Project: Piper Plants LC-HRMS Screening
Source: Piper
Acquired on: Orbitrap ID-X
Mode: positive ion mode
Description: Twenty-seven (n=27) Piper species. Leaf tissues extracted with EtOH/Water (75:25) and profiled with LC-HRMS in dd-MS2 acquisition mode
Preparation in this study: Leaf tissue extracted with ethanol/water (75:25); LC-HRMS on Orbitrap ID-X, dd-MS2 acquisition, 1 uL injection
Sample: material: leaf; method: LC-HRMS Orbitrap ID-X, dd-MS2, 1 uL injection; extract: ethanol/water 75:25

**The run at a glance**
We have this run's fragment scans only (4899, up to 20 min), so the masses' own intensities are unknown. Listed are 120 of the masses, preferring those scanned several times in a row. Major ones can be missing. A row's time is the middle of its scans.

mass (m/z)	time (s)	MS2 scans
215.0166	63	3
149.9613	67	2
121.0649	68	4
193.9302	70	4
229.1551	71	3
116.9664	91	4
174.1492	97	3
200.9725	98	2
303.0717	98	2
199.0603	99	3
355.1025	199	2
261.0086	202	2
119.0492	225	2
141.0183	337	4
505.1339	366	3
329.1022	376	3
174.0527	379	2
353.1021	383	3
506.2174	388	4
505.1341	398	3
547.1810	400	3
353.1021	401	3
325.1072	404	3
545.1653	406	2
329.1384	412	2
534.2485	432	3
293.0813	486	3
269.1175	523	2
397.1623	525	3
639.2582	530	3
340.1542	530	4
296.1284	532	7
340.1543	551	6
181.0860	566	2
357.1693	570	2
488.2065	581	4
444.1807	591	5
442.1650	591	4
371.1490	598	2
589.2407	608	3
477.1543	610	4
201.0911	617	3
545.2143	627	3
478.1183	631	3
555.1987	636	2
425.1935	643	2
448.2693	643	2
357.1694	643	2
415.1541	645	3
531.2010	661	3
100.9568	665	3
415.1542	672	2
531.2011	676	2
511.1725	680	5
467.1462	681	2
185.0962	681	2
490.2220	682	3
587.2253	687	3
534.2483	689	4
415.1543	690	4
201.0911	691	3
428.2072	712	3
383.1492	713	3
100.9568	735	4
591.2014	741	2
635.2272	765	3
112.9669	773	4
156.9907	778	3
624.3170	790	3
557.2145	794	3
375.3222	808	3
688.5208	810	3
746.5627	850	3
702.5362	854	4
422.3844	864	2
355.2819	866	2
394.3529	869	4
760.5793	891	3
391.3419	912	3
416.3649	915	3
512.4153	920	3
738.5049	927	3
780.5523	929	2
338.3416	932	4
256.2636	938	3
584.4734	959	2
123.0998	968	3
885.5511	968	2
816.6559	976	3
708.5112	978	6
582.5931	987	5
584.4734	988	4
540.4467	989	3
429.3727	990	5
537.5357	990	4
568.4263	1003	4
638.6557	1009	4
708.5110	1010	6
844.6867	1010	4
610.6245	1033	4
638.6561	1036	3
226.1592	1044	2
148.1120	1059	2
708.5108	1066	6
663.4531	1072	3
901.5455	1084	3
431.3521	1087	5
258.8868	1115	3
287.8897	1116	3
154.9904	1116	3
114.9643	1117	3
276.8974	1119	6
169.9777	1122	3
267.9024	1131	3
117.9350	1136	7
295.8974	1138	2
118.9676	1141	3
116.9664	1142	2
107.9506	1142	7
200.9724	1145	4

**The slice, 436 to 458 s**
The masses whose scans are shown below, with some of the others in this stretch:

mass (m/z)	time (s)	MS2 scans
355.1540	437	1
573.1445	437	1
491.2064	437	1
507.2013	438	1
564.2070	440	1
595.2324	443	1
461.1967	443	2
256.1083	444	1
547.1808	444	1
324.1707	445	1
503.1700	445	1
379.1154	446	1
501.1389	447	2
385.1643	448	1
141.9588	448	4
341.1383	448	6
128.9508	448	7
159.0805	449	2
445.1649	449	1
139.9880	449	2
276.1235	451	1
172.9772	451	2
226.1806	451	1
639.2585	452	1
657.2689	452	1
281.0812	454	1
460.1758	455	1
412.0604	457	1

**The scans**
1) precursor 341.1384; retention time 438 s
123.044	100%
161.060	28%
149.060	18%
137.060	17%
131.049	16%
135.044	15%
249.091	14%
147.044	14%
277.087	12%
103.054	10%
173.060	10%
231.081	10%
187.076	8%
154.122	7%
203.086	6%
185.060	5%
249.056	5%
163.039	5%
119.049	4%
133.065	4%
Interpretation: Ion formula C20H21O5+; adduct and structure open.
Fragment ions: 249.091 C17H13O2+; 231.081 C17H11O+; 203.086 C16H11+; 187.076 C12H11O2+; 185.060 C12H9O2+; 173.060 C11H9O2+; 163.039 C9H7O3+; 161.060 C10H9O2+; 149.060 C9H9O2+; 147.044 C9H7O2+; 137.060 C8H9O2+; 135.044 C8H7O2+; 133.065 C9H9O+; 131.049 C9H7O+; 123.044 C7H7O2+; 119.049 C8H7O+; 103.054 C8H7+

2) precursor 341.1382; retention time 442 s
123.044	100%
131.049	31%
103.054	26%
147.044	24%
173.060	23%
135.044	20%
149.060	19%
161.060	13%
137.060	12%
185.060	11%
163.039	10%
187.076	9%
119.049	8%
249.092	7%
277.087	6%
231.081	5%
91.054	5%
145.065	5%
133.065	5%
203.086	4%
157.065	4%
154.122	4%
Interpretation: Ion formula C20H21O5+; adduct and structure open.
Fragment ions: 249.092 C17H13O2+; 231.081 C17H11O+; 203.086 C16H11+; 187.076 C12H11O2+; 185.060 C12H9O2+; 173.060 C11H9O2+; 163.039 C9H7O3+; 161.060 C10H9O2+; 157.065 C11H9O+; 149.060 C9H9O2+; 147.044 C9H7O2+; 145.065 C10H9O+; 137.060 C8H9O2+; 135.044 C8H7O2+; 133.065 C9H9O+; 131.049 C9H7O+; 123.044 C7H7O2+; 119.049 C8H7O+; 103.054 C8H7+; 91.054 C7H7+

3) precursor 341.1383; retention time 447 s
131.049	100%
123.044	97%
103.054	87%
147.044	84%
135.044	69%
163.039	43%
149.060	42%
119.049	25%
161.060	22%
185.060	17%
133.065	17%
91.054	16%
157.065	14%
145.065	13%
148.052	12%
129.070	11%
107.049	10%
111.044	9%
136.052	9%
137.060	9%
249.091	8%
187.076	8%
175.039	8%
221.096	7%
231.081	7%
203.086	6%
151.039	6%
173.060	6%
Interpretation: Ion formula C20H21O5+; adduct and structure open.
Fragment ions: 249.091 C17H13O2+; 231.081 C17H11O+; 221.096 C16H13O+; 203.086 C16H11+; 187.076 C12H11O2+; 185.060 C12H9O2+; 175.039 C10H7O3+; 173.060 C11H9O2+; 163.039 C9H7O3+; 161.060 C10H9O2+; 157.065 C11H9O+; 151.039 C8H7O3+; 149.060 C9H9O2+; 148.052 C9H8O2+•; 147.044 C9H7O2+; 145.065 C10H9O+; 137.060 C8H9O2+; 135.044 C8H7O2+; 133.065 C9H9O+; 131.049 C9H7O+; 129.070 C10H9+; 123.044 C7H7O2+; 119.049 C8H7O+; 111.044 C6H7O2+; 107.049 C7H7O+; 103.054 C8H7+; 91.054 C7H7+

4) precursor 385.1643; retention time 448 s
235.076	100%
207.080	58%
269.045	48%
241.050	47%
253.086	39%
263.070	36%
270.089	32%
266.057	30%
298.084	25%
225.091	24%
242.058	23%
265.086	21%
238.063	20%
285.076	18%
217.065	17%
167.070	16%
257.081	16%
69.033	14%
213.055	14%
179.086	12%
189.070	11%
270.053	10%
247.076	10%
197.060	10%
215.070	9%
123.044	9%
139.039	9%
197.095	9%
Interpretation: Ion formula C22H25O6+; adduct and structure open.
Fragment ions: 298.084 C17H14O5+•; 285.076 C16H13O5+; 270.089 C16H14O4+•; 269.045 C15H9O5+; 266.057 C16H10O4+•; 265.086 C17H13O3+; 257.081 C15H13O4+; 253.086 C16H13O3+; 242.058 C14H10O4+•; 241.050 C14H9O4+; 238.063 C15H10O3+•; 235.076 C16H11O2+; 225.091 C15H13O2+; 215.070 C13H11O3+; 213.055 C13H9O3+; 207.080 C15H11O+; 197.095 C14H13O+; 197.060 C13H9O2+; 189.070 C15H9+; 179.086 C14H11+; 167.070 C9H11O3+; 139.039 C7H7O3+; 123.044 C7H7O2+; 69.033 C4H5O+

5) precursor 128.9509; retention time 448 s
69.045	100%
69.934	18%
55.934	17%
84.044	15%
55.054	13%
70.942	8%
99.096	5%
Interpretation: Tentative composition C2H3Cl2O2+. This spectrum alone may not be enough to confirm it. Much of the strong signal is not assigned to this ion.

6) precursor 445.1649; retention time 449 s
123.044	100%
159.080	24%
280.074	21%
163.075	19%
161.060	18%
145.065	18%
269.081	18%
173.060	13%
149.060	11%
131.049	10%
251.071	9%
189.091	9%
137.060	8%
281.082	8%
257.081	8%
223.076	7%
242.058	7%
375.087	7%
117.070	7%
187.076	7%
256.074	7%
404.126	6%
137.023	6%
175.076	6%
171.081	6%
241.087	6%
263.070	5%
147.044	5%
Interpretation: Likely formula C27H24O6 ([M+H]+, ion C27H25O6+).
Fragment ions: 375.087 C22H15O6+; 269.081 C16H13O4+; 263.070 C17H11O3+; 257.081 C15H13O4+; 241.087 C15H13O3+; 223.076 C15H11O2+; 189.091 C12H13O2+; 187.076 C12H11O2+; 175.076 C11H11O2+; 173.060 C11H9O2+; 171.081 C12H11O+; 163.075 C10H11O2+; 161.060 C10H9O2+; 159.080 C11H11O+; 149.060 C9H9O2+; 147.044 C9H7O2+; 145.065 C10H9O+; 137.060 C8H9O2+; 137.023 C7H5O3+; 131.049 C9H7O+; 123.044 C7H7O2+; 117.070 C9H9+

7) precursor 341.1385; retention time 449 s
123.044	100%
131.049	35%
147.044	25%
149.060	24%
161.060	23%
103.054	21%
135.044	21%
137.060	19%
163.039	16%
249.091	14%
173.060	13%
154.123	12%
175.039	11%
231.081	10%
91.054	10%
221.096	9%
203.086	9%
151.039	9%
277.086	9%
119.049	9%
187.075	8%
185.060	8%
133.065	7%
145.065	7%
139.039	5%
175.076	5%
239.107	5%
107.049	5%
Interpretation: Ion formula C20H21O5+; adduct and structure open.
Fragment ions: 277.086 C18H13O3+; 249.091 C17H13O2+; 239.107 C16H15O2+; 231.081 C17H11O+; 221.096 C16H13O+; 203.086 C16H11+; 187.075 C12H11O2+; 185.060 C12H9O2+; 175.076 C11H11O2+; 175.039 C10H7O3+; 173.060 C11H9O2+; 163.039 C9H7O3+; 161.060 C10H9O2+; 151.039 C8H7O3+; 149.060 C9H9O2+; 147.044 C9H7O2+; 145.065 C10H9O+; 139.039 C7H7O3+; 137.060 C8H9O2+; 135.044 C8H7O2+; 133.065 C9H9O+; 131.049 C9H7O+; 123.044 C7H7O2+; 119.049 C8H7O+; 107.049 C7H7O+; 103.054 C8H7+; 91.054 C7H7+

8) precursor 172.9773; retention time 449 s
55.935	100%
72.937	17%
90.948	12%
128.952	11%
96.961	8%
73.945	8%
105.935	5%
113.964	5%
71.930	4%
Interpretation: Likely inorganic or metal-containing ion.

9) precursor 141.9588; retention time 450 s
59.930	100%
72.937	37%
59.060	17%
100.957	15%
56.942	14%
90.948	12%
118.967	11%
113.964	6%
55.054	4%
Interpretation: Likely inorganic or metal-containing ion.

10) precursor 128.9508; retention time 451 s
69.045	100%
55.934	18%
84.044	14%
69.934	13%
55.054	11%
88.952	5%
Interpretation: Tentative composition C2H3Cl2O2+. This spectrum alone may not be enough to confirm it. Much of the strong signal is not assigned to this ion.

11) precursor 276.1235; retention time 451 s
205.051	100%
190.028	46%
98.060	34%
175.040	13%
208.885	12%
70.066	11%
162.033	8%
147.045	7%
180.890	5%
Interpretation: Ion formula C15H18NO4+; adduct and structure open. This scan alone may not settle the call.

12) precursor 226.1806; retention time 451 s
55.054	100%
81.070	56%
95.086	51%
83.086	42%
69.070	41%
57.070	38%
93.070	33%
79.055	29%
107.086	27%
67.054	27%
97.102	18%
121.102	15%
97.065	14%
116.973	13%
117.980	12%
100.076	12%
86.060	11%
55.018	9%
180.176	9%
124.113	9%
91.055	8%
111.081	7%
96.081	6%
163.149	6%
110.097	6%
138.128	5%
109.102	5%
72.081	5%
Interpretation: Ion formula C13H24NO2+; adduct and structure open.
Fragment ions: 138.128 C9H16N+; 124.113 C8H14N+; 121.102 C9H13+; 111.081 C7H11O+; 110.097 C7H12N+; 109.102 C8H13+; 107.086 C8H11+; 100.076 C5H10NO+; 97.102 C7H13+; 97.065 C6H9O+; 96.081 C6H10N+; 95.086 C7H11+; 93.070 C7H9+; 91.055 C7H7+; 86.060 C4H8NO+; 83.086 C6H11+; 81.070 C6H9+; 79.055 C6H7+; 72.081 C4H10N+; 69.070 C5H9+; 67.054 C5H7+; 57.070 C4H9+; 55.054 C4H7+; 55.018 C3H3O+

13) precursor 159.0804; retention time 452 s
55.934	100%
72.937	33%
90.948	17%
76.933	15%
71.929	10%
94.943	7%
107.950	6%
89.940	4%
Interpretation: Tentative composition C11H11O+. Possibly formed in the source. Much of the strong signal is not assigned to this ion.

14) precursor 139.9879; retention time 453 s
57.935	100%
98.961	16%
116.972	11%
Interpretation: Likely inorganic or metal-containing ion.

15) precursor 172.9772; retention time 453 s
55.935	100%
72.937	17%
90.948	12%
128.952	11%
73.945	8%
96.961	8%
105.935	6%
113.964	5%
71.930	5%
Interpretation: Likely inorganic or metal-containing ion.

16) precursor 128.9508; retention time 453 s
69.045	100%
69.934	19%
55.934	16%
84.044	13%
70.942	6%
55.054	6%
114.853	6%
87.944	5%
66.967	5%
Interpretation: Tentative composition C2H3Cl2O2+. This spectrum alone may not be enough to confirm it. Much of the strong signal is not assigned to this ion.

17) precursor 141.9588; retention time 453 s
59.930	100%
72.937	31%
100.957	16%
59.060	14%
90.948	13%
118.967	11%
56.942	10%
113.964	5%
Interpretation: Likely inorganic or metal-containing ion.

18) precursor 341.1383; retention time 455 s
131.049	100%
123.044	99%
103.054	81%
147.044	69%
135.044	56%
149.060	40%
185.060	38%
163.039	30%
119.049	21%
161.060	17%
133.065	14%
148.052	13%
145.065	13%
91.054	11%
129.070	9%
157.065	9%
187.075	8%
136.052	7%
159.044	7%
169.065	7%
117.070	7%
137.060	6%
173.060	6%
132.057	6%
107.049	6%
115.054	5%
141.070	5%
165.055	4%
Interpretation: Ion formula C20H21O5+; adduct and structure open.
Fragment ions: 187.075 C12H11O2+; 185.060 C12H9O2+; 173.060 C11H9O2+; 169.065 C12H9O+; 165.055 C9H9O3+; 163.039 C9H7O3+; 161.060 C10H9O2+; 159.044 C10H7O2+; 157.065 C11H9O+; 149.060 C9H9O2+; 148.052 C9H8O2+•; 147.044 C9H7O2+; 145.065 C10H9O+; 141.070 C11H9+; 137.060 C8H9O2+; 135.044 C8H7O2+; 133.065 C9H9O+; 131.049 C9H7O+; 129.070 C10H9+; 123.044 C7H7O2+; 119.049 C8H7O+; 117.070 C9H9+; 115.054 C9H7+; 107.049 C7H7O+; 103.054 C8H7+; 91.054 C7H7+

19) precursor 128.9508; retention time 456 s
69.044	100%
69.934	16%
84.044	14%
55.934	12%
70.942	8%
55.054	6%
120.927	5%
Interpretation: Tentative composition C2H3Cl2O2+. This spectrum alone may not be enough to confirm it. Much of the strong signal is not assigned to this ion.

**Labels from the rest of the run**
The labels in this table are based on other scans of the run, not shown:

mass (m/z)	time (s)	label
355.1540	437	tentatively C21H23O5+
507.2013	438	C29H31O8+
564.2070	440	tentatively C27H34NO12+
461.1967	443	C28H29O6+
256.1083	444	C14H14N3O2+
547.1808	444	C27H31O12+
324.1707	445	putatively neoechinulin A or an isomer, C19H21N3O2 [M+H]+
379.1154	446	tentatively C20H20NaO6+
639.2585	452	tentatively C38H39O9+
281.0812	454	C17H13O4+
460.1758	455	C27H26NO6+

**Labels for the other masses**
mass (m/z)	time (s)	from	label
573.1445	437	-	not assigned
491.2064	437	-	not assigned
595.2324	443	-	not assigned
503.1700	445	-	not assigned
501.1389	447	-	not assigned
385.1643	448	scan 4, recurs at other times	C22H25O6+ (perhaps background, or a peak's tail)
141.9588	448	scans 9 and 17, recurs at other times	probably an inorganic or metal-containing ion (perhaps background, or a peak's tail)
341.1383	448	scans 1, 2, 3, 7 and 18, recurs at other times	C20H21O5+ (perhaps background, or a peak's tail)
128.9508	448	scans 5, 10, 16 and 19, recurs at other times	tentatively C2H3Cl2O2+ (the spectrum may be mixed) (perhaps background, or a peak's tail)
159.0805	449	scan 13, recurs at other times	tentatively C11H11O+ (the spectrum may be mixed) (perhaps background, or a peak's tail)
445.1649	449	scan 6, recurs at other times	probably C27H24O6 [M+H]+ (perhaps background, or a peak's tail)
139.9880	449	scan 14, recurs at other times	probably an inorganic or metal-containing ion (perhaps background, or a peak's tail)
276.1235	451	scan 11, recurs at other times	probably C15H18NO4+ (perhaps background, or a peak's tail)
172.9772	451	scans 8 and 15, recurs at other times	probably an inorganic or metal-containing ion (perhaps background, or a peak's tail)
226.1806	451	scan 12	C13H24NO2+
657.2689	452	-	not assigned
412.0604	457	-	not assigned